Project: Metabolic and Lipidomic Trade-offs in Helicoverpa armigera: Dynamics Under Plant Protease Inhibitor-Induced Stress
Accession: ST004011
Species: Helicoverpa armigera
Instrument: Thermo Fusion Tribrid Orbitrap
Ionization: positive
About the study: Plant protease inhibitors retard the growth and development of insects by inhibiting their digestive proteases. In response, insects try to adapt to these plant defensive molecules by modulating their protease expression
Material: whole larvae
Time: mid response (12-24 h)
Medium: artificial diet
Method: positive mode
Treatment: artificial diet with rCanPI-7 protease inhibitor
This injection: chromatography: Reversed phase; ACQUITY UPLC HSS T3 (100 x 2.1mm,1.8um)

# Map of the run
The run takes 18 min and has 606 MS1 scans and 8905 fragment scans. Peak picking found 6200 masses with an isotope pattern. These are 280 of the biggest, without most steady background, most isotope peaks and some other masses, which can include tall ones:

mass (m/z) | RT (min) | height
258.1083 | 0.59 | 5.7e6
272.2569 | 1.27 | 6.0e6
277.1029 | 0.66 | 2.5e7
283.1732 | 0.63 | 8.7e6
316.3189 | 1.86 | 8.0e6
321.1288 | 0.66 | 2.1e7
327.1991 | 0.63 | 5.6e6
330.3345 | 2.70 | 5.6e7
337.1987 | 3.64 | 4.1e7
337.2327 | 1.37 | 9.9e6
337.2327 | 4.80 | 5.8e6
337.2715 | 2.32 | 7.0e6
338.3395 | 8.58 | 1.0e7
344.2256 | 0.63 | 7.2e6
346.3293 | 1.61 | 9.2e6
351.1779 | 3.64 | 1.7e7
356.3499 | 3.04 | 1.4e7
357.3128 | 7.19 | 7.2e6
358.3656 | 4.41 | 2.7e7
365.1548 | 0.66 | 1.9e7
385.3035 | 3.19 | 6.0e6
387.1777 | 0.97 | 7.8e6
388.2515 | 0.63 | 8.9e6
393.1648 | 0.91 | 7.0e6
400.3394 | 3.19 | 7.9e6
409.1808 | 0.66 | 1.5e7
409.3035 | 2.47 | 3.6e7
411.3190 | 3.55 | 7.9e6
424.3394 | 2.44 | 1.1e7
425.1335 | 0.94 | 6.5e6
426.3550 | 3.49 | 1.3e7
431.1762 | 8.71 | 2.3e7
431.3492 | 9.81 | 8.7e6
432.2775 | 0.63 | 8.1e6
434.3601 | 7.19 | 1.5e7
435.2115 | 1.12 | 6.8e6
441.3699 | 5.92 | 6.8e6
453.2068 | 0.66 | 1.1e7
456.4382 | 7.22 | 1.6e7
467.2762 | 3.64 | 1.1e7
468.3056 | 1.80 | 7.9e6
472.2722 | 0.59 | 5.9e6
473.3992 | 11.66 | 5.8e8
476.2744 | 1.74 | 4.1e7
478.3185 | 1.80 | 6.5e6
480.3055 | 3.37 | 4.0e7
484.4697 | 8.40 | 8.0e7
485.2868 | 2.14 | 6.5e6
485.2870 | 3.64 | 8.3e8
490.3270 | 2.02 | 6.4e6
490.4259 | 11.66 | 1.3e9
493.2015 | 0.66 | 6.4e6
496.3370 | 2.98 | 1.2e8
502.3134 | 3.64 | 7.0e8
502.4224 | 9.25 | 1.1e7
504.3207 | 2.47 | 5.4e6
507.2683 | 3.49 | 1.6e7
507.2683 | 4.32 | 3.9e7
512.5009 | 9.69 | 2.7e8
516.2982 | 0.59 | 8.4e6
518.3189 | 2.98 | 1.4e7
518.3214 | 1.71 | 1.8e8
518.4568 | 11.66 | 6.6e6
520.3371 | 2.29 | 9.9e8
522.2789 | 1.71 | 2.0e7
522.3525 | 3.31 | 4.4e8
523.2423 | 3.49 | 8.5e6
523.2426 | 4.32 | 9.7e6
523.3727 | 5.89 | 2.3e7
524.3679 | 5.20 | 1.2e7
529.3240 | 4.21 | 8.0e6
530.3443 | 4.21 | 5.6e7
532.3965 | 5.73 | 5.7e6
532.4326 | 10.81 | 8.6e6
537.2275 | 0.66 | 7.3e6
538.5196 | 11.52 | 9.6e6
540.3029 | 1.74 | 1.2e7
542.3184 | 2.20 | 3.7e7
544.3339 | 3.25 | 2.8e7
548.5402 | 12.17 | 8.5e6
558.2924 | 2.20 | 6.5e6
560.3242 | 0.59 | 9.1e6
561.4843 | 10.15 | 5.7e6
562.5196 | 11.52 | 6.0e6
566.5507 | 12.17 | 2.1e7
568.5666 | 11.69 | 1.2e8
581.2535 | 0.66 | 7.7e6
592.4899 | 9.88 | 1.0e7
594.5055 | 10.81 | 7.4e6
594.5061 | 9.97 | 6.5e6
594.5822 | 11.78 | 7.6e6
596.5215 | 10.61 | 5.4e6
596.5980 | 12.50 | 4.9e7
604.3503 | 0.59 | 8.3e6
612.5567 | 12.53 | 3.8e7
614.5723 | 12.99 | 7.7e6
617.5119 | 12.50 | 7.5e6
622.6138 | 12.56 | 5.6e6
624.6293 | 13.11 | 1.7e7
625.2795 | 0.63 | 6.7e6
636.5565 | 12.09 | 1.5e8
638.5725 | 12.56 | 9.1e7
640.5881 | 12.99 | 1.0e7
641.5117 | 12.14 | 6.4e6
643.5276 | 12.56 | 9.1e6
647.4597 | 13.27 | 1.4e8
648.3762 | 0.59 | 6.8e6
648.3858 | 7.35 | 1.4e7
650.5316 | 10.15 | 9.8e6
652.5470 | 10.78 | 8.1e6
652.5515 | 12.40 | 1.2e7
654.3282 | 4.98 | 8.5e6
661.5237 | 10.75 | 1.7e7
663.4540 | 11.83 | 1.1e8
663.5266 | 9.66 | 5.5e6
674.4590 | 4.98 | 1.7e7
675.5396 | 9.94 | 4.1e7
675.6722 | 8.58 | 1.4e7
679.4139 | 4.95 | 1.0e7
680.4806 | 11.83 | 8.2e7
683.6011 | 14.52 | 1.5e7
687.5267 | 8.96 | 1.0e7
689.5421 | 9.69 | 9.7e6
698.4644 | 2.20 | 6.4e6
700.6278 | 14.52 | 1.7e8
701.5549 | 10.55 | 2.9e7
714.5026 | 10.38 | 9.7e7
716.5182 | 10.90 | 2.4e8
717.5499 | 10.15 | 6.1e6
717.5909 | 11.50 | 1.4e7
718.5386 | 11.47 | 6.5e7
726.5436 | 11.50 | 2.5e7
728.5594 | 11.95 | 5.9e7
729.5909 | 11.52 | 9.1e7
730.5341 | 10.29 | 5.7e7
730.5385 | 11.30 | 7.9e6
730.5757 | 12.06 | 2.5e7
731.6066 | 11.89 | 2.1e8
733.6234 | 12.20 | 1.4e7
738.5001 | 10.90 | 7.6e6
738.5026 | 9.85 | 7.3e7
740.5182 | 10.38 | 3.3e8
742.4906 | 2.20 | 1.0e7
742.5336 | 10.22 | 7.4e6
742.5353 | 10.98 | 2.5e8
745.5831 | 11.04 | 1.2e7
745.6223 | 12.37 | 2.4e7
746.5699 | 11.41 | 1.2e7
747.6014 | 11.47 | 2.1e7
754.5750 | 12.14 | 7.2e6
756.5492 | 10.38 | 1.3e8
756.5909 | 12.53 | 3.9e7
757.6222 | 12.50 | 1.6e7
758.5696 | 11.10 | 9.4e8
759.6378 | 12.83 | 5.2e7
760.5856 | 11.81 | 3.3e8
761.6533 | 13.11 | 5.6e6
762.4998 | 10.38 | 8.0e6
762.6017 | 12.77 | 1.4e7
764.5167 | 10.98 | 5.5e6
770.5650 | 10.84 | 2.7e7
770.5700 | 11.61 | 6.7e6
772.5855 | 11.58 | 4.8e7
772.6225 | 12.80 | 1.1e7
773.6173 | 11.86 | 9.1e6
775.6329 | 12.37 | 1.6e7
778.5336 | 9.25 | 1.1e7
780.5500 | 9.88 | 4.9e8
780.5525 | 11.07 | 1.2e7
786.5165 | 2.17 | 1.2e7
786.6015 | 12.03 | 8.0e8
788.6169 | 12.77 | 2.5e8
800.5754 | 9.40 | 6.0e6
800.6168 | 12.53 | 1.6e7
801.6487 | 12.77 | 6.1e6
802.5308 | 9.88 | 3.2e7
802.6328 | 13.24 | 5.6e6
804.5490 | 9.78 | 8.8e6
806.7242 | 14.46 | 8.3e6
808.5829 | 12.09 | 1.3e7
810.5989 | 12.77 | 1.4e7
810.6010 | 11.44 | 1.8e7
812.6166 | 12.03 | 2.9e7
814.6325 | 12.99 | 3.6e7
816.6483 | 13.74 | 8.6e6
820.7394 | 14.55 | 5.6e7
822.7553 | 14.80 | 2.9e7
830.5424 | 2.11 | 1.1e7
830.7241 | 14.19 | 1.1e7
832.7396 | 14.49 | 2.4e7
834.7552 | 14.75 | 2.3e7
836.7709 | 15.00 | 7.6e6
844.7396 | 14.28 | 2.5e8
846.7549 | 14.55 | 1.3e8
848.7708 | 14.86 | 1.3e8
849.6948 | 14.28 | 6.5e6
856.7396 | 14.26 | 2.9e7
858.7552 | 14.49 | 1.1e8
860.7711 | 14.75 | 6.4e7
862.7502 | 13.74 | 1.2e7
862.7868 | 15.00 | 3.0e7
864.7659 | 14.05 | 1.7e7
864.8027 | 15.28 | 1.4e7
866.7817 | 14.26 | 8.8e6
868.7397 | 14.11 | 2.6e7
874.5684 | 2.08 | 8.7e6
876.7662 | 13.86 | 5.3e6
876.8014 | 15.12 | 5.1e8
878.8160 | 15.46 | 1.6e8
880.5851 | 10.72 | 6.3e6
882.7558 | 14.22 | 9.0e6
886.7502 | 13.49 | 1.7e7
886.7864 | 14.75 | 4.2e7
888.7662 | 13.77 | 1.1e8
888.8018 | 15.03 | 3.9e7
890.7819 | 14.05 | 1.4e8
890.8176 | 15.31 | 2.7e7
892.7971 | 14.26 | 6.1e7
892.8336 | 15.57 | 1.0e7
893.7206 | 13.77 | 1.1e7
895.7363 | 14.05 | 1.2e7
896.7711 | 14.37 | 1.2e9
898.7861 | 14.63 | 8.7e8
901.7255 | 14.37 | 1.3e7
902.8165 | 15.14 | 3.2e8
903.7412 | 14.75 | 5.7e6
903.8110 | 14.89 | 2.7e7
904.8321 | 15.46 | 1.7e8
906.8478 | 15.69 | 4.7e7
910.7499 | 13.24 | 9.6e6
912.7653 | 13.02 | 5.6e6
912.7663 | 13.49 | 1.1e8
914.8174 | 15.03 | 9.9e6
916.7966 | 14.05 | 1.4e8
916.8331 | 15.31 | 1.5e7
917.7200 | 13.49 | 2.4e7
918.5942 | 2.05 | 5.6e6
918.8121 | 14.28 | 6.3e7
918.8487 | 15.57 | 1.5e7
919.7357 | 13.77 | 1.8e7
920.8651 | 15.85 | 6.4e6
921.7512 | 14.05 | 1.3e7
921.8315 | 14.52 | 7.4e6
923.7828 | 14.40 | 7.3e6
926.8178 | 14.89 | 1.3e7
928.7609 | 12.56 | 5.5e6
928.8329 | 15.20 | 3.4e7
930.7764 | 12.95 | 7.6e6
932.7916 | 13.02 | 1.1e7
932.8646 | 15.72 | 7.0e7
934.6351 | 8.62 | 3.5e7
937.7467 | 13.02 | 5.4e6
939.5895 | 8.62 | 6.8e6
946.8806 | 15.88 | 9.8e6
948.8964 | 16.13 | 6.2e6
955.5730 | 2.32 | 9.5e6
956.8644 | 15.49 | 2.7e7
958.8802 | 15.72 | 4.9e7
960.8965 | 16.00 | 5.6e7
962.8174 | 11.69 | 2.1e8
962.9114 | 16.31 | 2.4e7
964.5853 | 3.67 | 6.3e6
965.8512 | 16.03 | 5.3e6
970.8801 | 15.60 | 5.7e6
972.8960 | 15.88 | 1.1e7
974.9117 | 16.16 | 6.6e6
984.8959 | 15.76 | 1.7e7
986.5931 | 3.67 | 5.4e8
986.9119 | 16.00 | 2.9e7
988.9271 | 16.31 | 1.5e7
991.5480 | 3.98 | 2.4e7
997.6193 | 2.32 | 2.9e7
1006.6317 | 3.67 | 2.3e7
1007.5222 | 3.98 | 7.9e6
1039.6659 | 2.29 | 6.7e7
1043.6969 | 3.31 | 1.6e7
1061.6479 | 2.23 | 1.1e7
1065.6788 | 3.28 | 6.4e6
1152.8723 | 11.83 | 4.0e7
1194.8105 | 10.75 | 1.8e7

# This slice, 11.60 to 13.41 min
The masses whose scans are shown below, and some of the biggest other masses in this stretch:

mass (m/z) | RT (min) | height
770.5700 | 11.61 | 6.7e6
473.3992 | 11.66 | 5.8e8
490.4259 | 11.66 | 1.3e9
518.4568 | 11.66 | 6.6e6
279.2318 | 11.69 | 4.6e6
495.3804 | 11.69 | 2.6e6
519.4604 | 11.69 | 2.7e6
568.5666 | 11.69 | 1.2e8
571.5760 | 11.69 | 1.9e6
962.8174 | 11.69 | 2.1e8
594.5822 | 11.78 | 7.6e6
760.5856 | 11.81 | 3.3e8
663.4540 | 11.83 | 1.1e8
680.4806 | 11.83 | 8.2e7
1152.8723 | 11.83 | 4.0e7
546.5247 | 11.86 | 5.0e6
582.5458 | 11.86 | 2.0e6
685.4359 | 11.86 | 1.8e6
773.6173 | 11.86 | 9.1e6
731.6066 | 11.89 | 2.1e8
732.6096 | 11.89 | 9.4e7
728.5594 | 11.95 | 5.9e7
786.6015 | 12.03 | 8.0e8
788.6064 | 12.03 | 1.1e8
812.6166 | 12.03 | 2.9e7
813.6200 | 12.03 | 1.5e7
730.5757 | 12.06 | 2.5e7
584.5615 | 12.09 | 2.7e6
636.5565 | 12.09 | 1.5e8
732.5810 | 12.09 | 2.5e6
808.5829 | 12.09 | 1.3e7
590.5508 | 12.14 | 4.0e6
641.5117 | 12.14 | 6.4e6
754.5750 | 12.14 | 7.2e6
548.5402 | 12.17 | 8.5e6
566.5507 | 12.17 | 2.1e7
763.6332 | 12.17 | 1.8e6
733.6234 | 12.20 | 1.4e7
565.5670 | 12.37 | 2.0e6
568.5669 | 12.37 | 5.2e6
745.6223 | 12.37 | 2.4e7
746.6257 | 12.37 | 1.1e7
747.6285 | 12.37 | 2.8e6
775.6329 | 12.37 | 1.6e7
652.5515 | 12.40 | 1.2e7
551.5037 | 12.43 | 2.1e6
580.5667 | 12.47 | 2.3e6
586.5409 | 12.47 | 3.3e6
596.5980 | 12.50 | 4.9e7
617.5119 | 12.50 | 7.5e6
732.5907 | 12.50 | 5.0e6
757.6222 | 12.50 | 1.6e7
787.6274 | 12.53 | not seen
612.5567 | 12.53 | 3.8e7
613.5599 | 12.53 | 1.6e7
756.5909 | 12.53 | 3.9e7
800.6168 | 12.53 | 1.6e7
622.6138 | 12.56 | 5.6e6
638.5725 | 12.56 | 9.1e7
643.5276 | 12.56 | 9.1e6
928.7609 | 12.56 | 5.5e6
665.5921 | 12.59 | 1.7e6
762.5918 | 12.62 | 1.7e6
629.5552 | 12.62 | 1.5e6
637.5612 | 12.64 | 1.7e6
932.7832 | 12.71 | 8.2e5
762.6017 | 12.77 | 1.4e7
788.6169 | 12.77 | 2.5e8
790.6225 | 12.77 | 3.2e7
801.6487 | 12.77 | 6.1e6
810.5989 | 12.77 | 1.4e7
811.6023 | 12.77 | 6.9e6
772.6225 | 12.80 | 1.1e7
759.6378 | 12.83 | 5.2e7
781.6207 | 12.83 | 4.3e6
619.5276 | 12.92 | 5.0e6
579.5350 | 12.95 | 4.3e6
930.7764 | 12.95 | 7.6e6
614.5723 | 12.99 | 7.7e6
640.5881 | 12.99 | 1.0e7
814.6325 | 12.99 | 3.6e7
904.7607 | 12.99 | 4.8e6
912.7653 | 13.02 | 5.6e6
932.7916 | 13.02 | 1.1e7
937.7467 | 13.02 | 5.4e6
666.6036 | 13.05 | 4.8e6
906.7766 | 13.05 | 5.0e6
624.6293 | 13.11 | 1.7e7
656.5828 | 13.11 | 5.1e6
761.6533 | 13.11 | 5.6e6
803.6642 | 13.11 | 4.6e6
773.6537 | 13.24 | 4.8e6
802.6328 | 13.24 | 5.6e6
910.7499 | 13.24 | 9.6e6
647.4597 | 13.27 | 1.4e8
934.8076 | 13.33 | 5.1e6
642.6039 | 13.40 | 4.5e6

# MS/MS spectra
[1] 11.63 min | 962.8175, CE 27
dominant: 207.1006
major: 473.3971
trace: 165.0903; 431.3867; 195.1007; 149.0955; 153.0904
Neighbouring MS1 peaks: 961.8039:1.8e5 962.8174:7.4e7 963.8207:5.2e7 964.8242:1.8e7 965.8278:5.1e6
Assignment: Likely alpha-TOCHOPHERYL ACETATE, CC(=O)Oc1c(C)c(C)c2c(c1C)CCC(C)(CCCC(C)CCCC(C)CCCC(C)C)O2 or a close isomer (C31H52O3, [2M+NH4]+). This ion alone may not settle the call. Confidence 0.88.
Fragment ions: 473.3971: C31H53O3+ | 431.3867: C29H51O2+ | 207.1006: C12H15O3+ | 165.0903: C10H13O2+

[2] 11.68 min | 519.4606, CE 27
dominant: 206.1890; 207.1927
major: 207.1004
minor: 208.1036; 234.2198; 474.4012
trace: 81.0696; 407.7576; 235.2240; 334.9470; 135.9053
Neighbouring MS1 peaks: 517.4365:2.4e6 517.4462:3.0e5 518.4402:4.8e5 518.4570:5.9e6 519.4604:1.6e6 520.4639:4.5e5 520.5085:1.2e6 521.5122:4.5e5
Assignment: Neutral losses: C2H7N to 474.4012. By mass alone: 81.0696 C6H9+.

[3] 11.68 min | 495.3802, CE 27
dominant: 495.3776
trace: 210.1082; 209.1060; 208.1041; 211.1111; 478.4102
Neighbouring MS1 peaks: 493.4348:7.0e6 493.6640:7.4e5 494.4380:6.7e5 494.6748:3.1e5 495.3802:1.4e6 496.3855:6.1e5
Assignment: Ion formula C31H52NaO3+; adduct and structure open. This ion alone may not settle the call.

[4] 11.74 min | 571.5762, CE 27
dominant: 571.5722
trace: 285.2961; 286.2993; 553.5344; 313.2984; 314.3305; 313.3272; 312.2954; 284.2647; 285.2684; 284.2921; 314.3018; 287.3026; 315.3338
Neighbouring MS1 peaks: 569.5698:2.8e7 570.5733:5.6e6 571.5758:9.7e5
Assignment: Unassigned.

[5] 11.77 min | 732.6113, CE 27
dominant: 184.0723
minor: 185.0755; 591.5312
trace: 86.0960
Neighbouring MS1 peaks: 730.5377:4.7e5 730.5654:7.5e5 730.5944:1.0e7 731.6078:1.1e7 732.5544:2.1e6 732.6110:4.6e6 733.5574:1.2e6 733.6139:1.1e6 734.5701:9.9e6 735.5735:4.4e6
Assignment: Ion formula C41H84N2O6P+; adduct and structure open. The selected precursor is its M+1 isotope peak. Confidence 0.94.

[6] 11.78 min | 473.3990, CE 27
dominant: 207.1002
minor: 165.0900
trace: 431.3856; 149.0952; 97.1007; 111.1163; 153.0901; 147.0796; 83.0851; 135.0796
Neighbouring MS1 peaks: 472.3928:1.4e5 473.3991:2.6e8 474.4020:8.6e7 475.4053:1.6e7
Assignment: Appears at about the same time as scan 1, and together they fit one molecule, C31H52O3, as [2M+NH4]+ there and [M+H]+ here. Neutral formula C31H52O3 ([M+H]+); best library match alpha-TOCHOPHERYL ACETATE, SMILES CC(=O)Oc1c(C)c(C)c2c(c1C)CCC(C)(CCCC(C)CCCC(C)CCCC(C)C)O2. Chain isomers are possible.
Fragment ions: 431.3856: C29H51O2+ (C2H2O lost) | 207.1002: C12H15O3+ | 165.0900: C10H13O2+ | 153.0901: C9H13O2+ | 149.0952: C10H13O+ | 147.0796: C10H11O+ | 111.1163: C8H15+ | 97.1007: C7H13+ | 83.0851: C6H11+

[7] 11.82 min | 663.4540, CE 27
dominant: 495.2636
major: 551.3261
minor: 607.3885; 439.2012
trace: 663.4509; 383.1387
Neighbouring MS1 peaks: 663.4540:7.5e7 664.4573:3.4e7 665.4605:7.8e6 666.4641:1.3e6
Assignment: Level 2: Tris(2,4-di-tert-butylphenyl)phosphate | C42H63O4P | [M+H]+ | CC(C)(C)c1ccc(OP(=O)(Oc2ccc(C(C)(C)C)cc2C(C)(C)C)Oc2ccc(C(C)(C)C)cc2C(C)(C)C)c(C(C)(C)C)c1.
Fragment ions: 663.4509: C42H64O4P+ (precursor) | 607.3885: C38H56O4P+ (C4H8 lost) | 551.3261: C34H48O4P+ (C8H16 lost) | 495.2636: C30H40O4P+ (C12H24 lost) | 439.2012: C26H32O4P+ | 383.1387: C22H24O4P+

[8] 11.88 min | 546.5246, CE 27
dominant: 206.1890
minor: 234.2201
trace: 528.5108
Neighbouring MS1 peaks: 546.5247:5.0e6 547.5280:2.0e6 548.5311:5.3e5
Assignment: Likely the lipid Cer 36:2;O2 (C36H69NO3, [M+H-H2O]+). Confidence 0.72.
Fragment ions: 528.5108: C36H66NO+ (H2O lost) | 234.2201: C16H28N+ | 206.1890: C14H24N+

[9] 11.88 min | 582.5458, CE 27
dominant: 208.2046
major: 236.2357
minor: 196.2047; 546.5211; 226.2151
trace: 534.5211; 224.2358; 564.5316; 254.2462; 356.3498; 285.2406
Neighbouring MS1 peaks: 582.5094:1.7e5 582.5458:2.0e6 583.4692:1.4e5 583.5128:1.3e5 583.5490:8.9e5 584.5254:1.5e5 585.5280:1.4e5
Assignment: Tentatively the lipid Cer 36:1;O3 (C36H71NO4, [M+H]+). Confidence 0.68.
Fragment ions: 564.5316: C36H70NO3+ (H2O lost) | 546.5211: C36H68NO2+ (2 H2O lost) | 534.5211: C35H68NO2+ (CH4O2 lost) | 236.2357: C16H30N+ | 226.2151: C14H28NO+ | 224.2358: C15H30N+ | 208.2046: C14H26N+ | 196.2047: C13H26N+

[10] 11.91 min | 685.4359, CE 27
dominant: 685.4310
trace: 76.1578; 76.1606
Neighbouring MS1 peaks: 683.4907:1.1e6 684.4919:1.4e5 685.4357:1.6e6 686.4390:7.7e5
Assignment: Appears at about the same time as scan 7, and the two masses fit one molecule, C42H63O4P, as [M+H]+ there and [M+Na]+ here. So this ion is probably C42H63NaO4P+.

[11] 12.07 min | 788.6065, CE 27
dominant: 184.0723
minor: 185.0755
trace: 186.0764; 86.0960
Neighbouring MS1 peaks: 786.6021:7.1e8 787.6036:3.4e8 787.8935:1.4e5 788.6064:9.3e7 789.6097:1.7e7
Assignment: Ion formula probably C44H85NO8P+. The selected precursor is its M+2 isotope peak. Confidence 0.71.

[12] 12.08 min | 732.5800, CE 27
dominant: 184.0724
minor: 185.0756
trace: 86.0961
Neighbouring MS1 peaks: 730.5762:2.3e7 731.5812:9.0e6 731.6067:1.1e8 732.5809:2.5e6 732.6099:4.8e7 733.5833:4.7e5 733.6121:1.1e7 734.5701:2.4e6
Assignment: Ion formula probably C41H81NO7P+. Confidence 0.84. Likely class: Glycerophospholipids. The selected precursor is its M+2 isotope peak. The spectrum may be mixed.

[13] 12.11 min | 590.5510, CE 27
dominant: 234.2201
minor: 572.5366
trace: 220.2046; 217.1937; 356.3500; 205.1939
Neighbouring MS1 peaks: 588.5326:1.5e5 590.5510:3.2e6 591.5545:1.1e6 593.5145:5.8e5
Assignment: Tentatively the lipid Cer 38:3;O2 (C38H71NO3, [M+H]+). Confidence 0.65.
Fragment ions: 572.5366: C38H70NO2+ (H2O lost) | 234.2201: C16H28N+ | 220.2046: C15H26N+

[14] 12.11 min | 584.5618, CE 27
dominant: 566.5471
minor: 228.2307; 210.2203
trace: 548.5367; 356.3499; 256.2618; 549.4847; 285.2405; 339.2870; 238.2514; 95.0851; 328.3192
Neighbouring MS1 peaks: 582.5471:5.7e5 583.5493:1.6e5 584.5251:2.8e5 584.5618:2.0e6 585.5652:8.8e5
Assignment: Likely the lipid Cer 36:0;O3 (C36H73NO4, [M+H]+). Confidence 0.90.
Fragment ions: 566.5471: C36H72NO3+ (H2O lost) | 548.5367: C36H70NO2+ (2 H2O lost) | 356.3499: C22H46NO2+ | 285.2405: C17H33O3+ | 256.2618: C16H34NO+ | 238.2514: C16H32N+ | 228.2307: C14H30NO+ | 210.2203: C14H28N+

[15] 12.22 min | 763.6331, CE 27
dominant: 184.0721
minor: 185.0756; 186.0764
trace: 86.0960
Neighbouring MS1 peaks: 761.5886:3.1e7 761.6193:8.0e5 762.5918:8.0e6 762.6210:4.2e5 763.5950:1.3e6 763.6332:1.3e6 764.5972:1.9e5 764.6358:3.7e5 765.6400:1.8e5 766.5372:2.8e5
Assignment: Ion formula probably C42H88N2O7P+. This ion alone may not settle the call. Confidence 0.67. The spectrum may be mixed.
Fragment ions: 184.0721: C5H15NO4P+

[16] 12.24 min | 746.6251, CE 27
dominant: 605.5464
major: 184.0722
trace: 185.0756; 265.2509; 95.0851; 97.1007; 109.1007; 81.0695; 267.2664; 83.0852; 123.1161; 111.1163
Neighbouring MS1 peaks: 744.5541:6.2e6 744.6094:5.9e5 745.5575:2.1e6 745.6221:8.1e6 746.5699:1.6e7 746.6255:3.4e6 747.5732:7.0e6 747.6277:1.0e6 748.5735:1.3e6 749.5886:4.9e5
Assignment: Ion formula C42H86N2O6P+; adduct and structure open. The selected precursor is its M+1 isotope peak. The spectrum may be mixed.

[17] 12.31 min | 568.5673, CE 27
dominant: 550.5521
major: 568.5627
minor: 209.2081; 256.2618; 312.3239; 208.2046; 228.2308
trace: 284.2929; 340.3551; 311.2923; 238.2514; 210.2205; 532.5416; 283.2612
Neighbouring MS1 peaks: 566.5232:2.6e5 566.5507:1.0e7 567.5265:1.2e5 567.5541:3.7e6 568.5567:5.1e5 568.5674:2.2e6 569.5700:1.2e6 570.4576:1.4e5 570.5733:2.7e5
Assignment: Likely the lipid Cer 36:0;O2 (C36H73NO3, [M+H]+). Confidence 0.73.
Fragment ions: 568.5627: C36H74NO3+ (precursor) | 550.5521: C36H72NO2+ (H2O lost) | 532.5416: C36H70NO+ (2 H2O lost) | 340.3551: C22H46NO+ | 312.3239: C20H42NO+ | 311.2923: C20H39O2+ | 284.2929: C18H38NO+ | 283.2612: C18H35O2+ | 256.2618: C16H34NO+ | 238.2514: C16H32N+ | 228.2308: C14H30NO+ | 210.2205: C14H28N+ | 208.2046: C14H26N+

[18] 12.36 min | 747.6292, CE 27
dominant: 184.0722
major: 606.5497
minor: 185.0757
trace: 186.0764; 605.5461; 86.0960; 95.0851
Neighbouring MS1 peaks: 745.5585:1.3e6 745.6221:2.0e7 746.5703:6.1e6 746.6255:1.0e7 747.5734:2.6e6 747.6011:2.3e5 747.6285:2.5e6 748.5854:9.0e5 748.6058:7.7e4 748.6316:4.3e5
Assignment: Tentatively the lipid SM 37:1;O2 (C42H85N2O6P, [M+H]+). The selected precursor is its M+2 isotope peak. Confidence 0.68. The spectrum may be mixed.

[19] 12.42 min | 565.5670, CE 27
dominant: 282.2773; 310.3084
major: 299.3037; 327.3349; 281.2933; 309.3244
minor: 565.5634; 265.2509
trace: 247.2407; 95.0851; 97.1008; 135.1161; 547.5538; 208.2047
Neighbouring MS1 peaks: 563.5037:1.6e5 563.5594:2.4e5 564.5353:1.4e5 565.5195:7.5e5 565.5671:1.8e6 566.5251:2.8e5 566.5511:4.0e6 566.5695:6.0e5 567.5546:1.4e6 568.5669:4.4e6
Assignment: Tentatively N-[2-(hexadecanoylamino)ethyl]octadecanamide, CCCCCCCCCCCCCCCCCC(=O)NCCNC(=O)CCCCCCCCCCCCCCC or a related isomer (C36H72N2O2, [M+H]+). Confidence 0.52.
Ranked candidates for C36H72N2O2 [M+H]+: N-[2-(hexadecanoylamino)ethyl]octadecanamide, CCCCCCCCCCCCCCCCCC(=O)NCCNC(=O)CCCCCCCCCCCCCCC: 42% | not listed: 58%
Fragment ions: 565.5634: C36H73N2O2+ (precursor) | 327.3349: C20H43N2O+ | 310.3084: C20H40NO+ | 309.3244: C20H41N2+ | 299.3037: C18H39N2O+ | 282.2773: C18H36NO+ | 281.2933: C18H37N2+ | 265.2509: C18H33O+ | 247.2407: C18H31+

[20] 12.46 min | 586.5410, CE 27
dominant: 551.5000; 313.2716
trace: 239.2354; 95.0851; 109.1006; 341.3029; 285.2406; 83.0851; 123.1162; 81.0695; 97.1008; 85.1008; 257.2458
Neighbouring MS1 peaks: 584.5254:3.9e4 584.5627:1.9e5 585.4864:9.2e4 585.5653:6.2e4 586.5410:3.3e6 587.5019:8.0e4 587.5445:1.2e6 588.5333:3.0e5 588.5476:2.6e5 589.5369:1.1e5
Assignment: Level 3: DG 16:0_16:0 | C35H68O5 | [M+NH4]+.
Fragment ions: 551.5000: C35H67O4+ (H2O + NH3 lost) | 313.2716: C19H37O3+ | 239.2354: C16H31O+ | 109.1006: C8H13+ | 95.0851: C7H11+

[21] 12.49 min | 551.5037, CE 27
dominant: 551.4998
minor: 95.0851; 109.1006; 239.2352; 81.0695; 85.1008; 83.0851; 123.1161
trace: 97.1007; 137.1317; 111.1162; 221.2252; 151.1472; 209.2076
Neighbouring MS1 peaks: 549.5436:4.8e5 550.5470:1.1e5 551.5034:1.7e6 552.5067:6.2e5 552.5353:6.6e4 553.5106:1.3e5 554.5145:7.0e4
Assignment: Appears at about the same time as scan 20, and together they fit one molecule, C35H68O5, as [M+NH4]+ there and [M+H-H2O]+ here. So this ion is probably C35H67O4+.
Fragment ions: 551.4998: C35H67O4+ (precursor) | 239.2352: C16H31O+ | 221.2252: C16H29+ | 151.1472: C11H19+ | 137.1317: C10H17+ | 123.1161: C9H15+ | 111.1162: C8H15+ | 109.1006: C8H13+ | 97.1007: C7H13+ | 95.0851: C7H11+ | 85.1008: C6H13+ | 83.0851: C6H11+ | 81.0695: C6H9+

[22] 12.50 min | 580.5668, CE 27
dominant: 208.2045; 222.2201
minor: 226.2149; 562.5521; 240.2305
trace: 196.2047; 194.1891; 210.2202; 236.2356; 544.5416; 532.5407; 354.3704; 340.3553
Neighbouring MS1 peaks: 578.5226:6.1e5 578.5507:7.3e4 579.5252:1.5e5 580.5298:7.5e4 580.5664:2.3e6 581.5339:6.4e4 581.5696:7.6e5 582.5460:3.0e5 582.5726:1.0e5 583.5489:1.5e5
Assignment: Likely the lipid Cer 37:1;O2 (C37H73NO3, [M+H]+). Confidence 0.78.
Fragment ions: 562.5521: C37H72NO2+ (H2O lost) | 544.5416: C37H70NO+ (2 H2O lost) | 240.2305: C15H30NO+ | 236.2356: C16H30N+ | 226.2149: C14H28NO+ | 222.2201: C15H28N+ | 210.2202: C14H28N+ | 208.2045: C14H26N+ | 196.2047: C13H26N+ | 194.1891: C13H24N+

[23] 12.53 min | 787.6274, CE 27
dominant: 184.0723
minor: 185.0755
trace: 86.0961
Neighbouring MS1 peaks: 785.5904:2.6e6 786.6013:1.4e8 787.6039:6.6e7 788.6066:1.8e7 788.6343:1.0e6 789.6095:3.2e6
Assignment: Ion formula probably C44H88N2O7P+. Confidence 0.58.
Fragment ions: 184.0723: C5H15NO4P+

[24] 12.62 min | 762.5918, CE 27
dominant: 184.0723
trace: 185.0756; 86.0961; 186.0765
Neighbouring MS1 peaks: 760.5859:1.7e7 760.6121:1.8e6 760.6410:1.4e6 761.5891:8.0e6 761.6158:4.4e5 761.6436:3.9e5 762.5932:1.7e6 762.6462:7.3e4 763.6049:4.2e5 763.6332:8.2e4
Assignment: Likely the lipid PC 34:1 (C42H82NO8P, [M+H]+). The selected precursor is its M+2 isotope peak. Confidence 0.85.

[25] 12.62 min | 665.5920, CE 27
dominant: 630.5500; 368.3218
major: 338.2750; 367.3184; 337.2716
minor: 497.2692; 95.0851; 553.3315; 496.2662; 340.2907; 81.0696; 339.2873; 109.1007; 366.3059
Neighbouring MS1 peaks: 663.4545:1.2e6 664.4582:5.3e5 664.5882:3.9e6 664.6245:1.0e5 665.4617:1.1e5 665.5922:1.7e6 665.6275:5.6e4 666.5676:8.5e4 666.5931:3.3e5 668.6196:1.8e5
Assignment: Ion formula probably C41H78NO5+.

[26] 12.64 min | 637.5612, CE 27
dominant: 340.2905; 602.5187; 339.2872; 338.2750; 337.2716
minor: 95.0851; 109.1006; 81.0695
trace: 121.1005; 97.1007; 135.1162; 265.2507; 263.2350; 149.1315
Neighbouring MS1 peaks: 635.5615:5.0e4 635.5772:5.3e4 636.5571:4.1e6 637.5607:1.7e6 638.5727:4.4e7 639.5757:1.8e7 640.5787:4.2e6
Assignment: Ion formula probably C39H74NO5+. Confidence 0.86. Likely class: Glycerolipids. The selected precursor is its M+1 isotope peak.

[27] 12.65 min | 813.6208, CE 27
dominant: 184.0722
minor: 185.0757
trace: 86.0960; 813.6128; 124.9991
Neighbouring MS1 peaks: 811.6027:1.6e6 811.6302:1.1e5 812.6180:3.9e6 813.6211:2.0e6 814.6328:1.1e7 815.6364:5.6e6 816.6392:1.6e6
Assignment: Likely the lipid PC 38:3 (C46H86NO8P, [M+H]+). The selected precursor is its M+1 isotope peak. Confidence 0.83.

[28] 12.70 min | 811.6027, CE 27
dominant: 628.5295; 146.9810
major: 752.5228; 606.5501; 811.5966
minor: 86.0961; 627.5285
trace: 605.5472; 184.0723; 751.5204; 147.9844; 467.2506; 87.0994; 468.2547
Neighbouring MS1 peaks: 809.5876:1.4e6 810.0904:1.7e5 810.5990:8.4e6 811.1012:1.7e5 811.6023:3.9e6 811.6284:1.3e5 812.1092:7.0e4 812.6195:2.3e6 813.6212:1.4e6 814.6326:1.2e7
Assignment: Neutral losses: C3H9N to 752.5228. By mass alone: 86.0961 C5H12N+.

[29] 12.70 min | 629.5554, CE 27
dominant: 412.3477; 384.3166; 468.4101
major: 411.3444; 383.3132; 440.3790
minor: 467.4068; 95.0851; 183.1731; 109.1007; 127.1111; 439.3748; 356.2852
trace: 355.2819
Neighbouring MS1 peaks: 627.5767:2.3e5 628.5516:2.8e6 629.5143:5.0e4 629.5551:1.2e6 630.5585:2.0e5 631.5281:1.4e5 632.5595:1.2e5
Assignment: By mass alone: 109.1007 C8H13+, 95.0851 C7H11+.

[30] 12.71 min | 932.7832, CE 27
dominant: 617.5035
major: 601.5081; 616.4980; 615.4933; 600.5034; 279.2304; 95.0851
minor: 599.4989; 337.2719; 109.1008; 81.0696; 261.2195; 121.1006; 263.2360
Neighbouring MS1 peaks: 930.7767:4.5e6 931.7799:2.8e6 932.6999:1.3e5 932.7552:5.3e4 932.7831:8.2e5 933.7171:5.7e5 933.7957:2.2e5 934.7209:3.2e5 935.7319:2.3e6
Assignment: Ion formula probably C57H104NO8+. The selected precursor is its M+2 isotope peak. Confidence 0.90.

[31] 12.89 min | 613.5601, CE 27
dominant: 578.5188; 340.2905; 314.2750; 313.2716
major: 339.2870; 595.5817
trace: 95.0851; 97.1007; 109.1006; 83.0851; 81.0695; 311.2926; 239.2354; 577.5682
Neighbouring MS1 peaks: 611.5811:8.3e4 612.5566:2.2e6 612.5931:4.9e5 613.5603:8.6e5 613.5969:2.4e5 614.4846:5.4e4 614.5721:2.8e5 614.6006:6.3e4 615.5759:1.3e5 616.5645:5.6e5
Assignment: Ion formula probably C37H74NO5+.

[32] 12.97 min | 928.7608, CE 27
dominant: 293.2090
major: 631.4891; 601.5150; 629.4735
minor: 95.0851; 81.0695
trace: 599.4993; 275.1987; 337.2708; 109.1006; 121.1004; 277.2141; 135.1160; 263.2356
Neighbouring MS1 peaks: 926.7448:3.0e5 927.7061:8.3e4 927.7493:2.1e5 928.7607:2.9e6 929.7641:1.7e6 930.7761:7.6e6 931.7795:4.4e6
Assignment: Ion formula probably C57H102NO8+.
Fragment ions: 631.4891: C39H67O6+ | 629.4735: C39H65O6+ | 601.5150: C39H69O4+ | 599.4993: C39H67O4+ | 337.2708: C21H37O3+ | 293.2090: C18H29O3+ | 277.2141: C18H29O2+ | 275.1987: C18H27O2+ | 263.2356: C18H31O+ | 135.1160: C10H15+ | 121.1004: C9H13+ | 109.1006: C8H13+ | 95.0851: C7H11+ | 81.0695: C6H9+

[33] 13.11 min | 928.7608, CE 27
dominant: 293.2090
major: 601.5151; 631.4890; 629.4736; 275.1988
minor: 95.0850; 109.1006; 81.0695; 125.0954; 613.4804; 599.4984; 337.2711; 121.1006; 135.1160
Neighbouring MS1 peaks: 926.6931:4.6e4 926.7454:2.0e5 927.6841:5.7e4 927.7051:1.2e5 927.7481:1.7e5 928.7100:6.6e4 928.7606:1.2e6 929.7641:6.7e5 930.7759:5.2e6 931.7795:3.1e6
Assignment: Ion formula C55H103NNaO8+; adduct and structure open. This ion alone may not settle the call. Confidence 0.96.
Fragment ions: 629.4736: C37H66NaO6+ | 613.4804: C37H66NaO5+ | 135.1160: C10H15+ | 125.0954: C8H13O+ | 121.1006: C9H13+ | 109.1006: C8H13+ | 95.0850: C7H11+ | 81.0695: C6H9+

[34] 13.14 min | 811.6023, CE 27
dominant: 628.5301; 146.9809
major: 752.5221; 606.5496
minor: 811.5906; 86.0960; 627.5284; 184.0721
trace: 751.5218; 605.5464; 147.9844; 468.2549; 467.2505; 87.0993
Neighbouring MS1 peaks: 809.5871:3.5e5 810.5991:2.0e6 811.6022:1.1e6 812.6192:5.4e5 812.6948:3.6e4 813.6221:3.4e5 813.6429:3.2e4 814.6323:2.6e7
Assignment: Neutral losses: C3H9N to 752.5221. By mass alone: 86.0960 C5H12N+.

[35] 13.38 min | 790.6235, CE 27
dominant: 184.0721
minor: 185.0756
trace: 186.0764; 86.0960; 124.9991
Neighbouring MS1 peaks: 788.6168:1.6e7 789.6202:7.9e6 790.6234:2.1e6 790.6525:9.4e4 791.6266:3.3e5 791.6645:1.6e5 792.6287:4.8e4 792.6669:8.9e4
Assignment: Likely the lipid PC 36:1 (C44H86NO8P, [M+H]+). The selected precursor is its M+2 isotope peak. Confidence 0.83.

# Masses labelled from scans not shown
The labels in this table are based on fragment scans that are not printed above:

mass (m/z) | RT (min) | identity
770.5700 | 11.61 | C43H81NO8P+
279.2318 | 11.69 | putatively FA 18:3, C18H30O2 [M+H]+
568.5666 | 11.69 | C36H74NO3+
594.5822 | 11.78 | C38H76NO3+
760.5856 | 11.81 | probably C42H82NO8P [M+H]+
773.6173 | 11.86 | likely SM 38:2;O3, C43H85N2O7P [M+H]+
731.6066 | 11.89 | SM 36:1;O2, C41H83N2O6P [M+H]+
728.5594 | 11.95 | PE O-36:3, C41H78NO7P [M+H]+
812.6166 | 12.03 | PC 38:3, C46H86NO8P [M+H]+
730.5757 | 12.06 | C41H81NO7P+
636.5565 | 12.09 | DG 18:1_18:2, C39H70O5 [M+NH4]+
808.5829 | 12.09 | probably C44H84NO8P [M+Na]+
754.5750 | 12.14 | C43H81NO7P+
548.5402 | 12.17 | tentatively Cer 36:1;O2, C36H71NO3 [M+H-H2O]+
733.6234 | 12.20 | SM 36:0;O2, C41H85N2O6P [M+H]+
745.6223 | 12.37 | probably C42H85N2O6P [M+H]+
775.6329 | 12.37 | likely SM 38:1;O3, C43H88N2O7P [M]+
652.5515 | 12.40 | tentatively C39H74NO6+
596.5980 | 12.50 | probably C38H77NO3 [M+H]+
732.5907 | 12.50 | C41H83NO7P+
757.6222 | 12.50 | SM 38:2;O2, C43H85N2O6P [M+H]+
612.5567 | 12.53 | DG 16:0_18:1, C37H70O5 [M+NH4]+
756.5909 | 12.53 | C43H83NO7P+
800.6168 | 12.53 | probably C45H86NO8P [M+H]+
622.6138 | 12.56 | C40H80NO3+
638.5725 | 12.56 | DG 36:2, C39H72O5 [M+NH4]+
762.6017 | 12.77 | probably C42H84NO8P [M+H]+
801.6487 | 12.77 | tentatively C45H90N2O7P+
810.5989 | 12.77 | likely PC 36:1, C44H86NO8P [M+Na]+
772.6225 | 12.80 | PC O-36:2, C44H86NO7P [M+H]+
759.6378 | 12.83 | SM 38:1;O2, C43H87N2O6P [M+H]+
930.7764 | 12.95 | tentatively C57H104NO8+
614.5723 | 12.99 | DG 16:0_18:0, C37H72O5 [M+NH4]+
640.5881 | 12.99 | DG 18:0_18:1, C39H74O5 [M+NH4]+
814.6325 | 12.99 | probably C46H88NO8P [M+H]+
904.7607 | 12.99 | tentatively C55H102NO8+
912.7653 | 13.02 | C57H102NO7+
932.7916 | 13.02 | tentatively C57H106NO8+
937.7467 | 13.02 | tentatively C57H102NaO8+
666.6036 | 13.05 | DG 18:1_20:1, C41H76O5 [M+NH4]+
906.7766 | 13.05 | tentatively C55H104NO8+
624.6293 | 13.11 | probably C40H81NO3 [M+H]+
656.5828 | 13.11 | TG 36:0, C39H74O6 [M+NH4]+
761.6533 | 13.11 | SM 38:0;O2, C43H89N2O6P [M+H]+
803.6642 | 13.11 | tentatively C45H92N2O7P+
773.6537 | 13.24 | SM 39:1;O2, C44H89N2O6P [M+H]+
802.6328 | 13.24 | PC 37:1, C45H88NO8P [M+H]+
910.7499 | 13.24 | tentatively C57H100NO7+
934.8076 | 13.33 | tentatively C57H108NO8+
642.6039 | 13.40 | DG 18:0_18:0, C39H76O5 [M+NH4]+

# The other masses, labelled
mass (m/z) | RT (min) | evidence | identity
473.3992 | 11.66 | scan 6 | putatively alpha-TOCHOPHERYL ACETATE or an isomer, C31H52O3 [M+H]+
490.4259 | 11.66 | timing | probably [M+NH4]+ of the molecule that gives 473.3992 (putatively alpha-TOCHOPHERYL ACETATE or an isomer)
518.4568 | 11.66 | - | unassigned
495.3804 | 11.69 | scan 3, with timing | probably [M+Na]+ of the molecule that gives 473.3992 (putatively alpha-TOCHOPHERYL ACETATE or an isomer)
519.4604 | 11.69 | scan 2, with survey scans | probably an isotope peak of 518.4568
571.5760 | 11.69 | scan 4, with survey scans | probably an isotope peak of 568.5666
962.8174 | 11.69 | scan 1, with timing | probably [2M+NH4]+ of the molecule that gives 473.3992 (putatively alpha-TOCHOPHERYL ACETATE or an isomer)
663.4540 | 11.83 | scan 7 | putatively Tris(2,4-di-tert-butylphenyl)phosphate, C42H63O4P [M+H]+, usually a lab contaminant
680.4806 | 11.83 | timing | probably [M+NH4]+ of the molecule that gives 663.4540 (putatively Tris(2,4-di-tert-butylphenyl)phosphate), usually a lab contaminant
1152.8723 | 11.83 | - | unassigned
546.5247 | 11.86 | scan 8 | likely Cer 36:2;O2, C36H69NO3 [M+H-H2O]+
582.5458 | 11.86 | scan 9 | tentatively Cer 36:1;O3, C36H71NO4 [M+H]+
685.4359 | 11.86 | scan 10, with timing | probably [M+Na]+ of the molecule that gives 663.4540 (putatively Tris(2,4-di-tert-butylphenyl)phosphate), usually a lab contaminant
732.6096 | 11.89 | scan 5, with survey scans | probably an isotope peak of 731.6066
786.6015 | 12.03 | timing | probably [M+H]+ of the molecule that gives 808.5829 (C44H84NO8P)
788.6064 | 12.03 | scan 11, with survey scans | probably an isotope peak of 786.6015
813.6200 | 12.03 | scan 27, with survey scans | probably an isotope peak of 812.6166
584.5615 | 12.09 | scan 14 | likely Cer 36:0;O3, C36H73NO4 [M+H]+
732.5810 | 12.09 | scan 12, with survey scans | probably an isotope peak of 730.5757
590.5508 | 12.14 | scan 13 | tentatively Cer 38:3;O2, C38H71NO3 [M+H]+
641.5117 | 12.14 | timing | probably [M+Na]+ of the molecule that gives 636.5565 (DG 18:1_18:2)
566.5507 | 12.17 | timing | probably [M+H]+ of the molecule that gives 548.5402 (tentatively Cer 36:1;O2)
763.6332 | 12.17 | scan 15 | tentatively C42H88N2O7P+ (the spectrum may be mixed)
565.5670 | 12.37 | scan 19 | tentatively N-[2-(hexadecanoylamino)ethyl]octadecanamide or an isomer, C36H72N2O2 [M+H]+, usually a lab contaminant
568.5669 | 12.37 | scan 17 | likely Cer 36:0;O2, C36H73NO3 [M+H]+
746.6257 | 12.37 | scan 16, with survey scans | probably an isotope peak of 745.6223
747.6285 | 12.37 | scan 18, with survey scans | probably an isotope peak of 745.6223
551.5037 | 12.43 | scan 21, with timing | probably [M+H-H2O]+ of the molecule that gives 586.5409 (DG 16:0_16:0)
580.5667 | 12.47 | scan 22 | likely Cer 37:1;O2, C37H73NO3 [M+H]+
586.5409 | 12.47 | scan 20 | DG 16:0_16:0, C35H68O5 [M+NH4]+
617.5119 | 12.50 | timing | probably [M+Na]+ of the molecule that gives 612.5567 (DG 16:0_18:1)
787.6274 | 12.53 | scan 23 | tentatively C44H88N2O7P+ (not in the survey scan, so doubtful)
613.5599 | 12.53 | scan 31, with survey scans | probably an isotope peak of 612.5567
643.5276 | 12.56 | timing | probably [M+Na]+ of the molecule that gives 638.5725 (DG 36:2)
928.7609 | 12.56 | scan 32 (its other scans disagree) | tentatively C57H102NO8+
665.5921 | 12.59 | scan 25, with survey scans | probably an isotope peak of 664.5883
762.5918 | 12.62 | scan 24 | perhaps an isotope peak of C42H83NO8P+
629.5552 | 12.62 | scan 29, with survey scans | probably an isotope peak of 628.5517
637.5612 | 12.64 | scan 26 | perhaps an isotope peak of C39H74NO5+
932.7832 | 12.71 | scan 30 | perhaps an isotope peak of C57H104NO8+
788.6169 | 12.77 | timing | probably [M+H]+ of the molecule that gives 810.5989 (likely PC 36:1)
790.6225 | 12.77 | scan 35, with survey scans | probably an isotope peak of 788.6169
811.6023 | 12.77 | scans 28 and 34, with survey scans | probably an isotope peak of 810.5989
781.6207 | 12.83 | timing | probably [M+Na]+ of the molecule that gives 759.6378 (SM 38:1;O2)
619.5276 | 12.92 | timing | probably [M+Na]+ of the molecule that gives 614.5723 (DG 16:0_18:0)
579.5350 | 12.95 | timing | probably [M+H-H2O]+ of the molecule that gives 614.5723 (DG 16:0_18:0)
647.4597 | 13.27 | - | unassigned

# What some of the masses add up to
- At 11.66 min, 4 masses probably come from one molecule, putatively alpha-TOCHOPHERYL ACETATE or an isomer (C31H52O3): 473.3992 [M+H]+, 495.3804 [M+Na]+, 490.4259 [M+NH4]+ and 962.8174 [2M+NH4]+.
- At 11.83 min, 3 masses probably come from one molecule, putatively Tris(2,4-di-tert-butylphenyl)phosphate (C42H63O4P), usually a lab contaminant: 663.4540 [M+H]+, 685.4359 [M+Na]+ and 680.4806 [M+NH4]+.
- At 12.09 min, 2 masses probably come from one molecule, DG 18:1_18:2 (C39H70O5): 636.5565 [M+NH4]+ and 641.5117 [M+Na]+.
- At 12.09 min, 2 masses probably come from one molecule, C44H84NO8P: 808.5829 [M+Na]+ and 786.6015 [M+H]+.
- At 12.17 min, 2 masses probably come from one molecule, tentatively Cer 36:1;O2 (C36H71NO3): 548.5402 [M+H-H2O]+ and 566.5507 [M+H]+.
- At 12.47 min, 2 masses probably come from one molecule, DG 16:0_16:0 (C35H68O5): 586.5409 [M+NH4]+ and 551.5037 [M+H-H2O]+.
- At 12.53 min, 2 masses probably come from one molecule, DG 16:0_18:1 (C37H70O5): 612.5567 [M+NH4]+ and 617.5119 [M+Na]+.
- At 12.56 min, 2 masses probably come from one molecule, DG 36:2 (C39H72O5): 638.5725 [M+NH4]+ and 643.5276 [M+Na]+.
- At 12.77 min, 2 masses probably come from one molecule, likely PC 36:1 (C44H86NO8P): 810.5989 [M+Na]+ and 788.6169 [M+H]+.
- At 12.83 min, 2 masses probably come from one molecule, SM 38:1;O2 (C43H87N2O6P): 759.6378 [M+H]+ and 781.6207 [M+Na]+.
- At 12.99 min, 3 masses probably come from one molecule, DG 16:0_18:0 (C37H72O5): 614.5723 [M+NH4]+, 619.5276 [M+Na]+ and 579.5350 [M+H-H2O]+.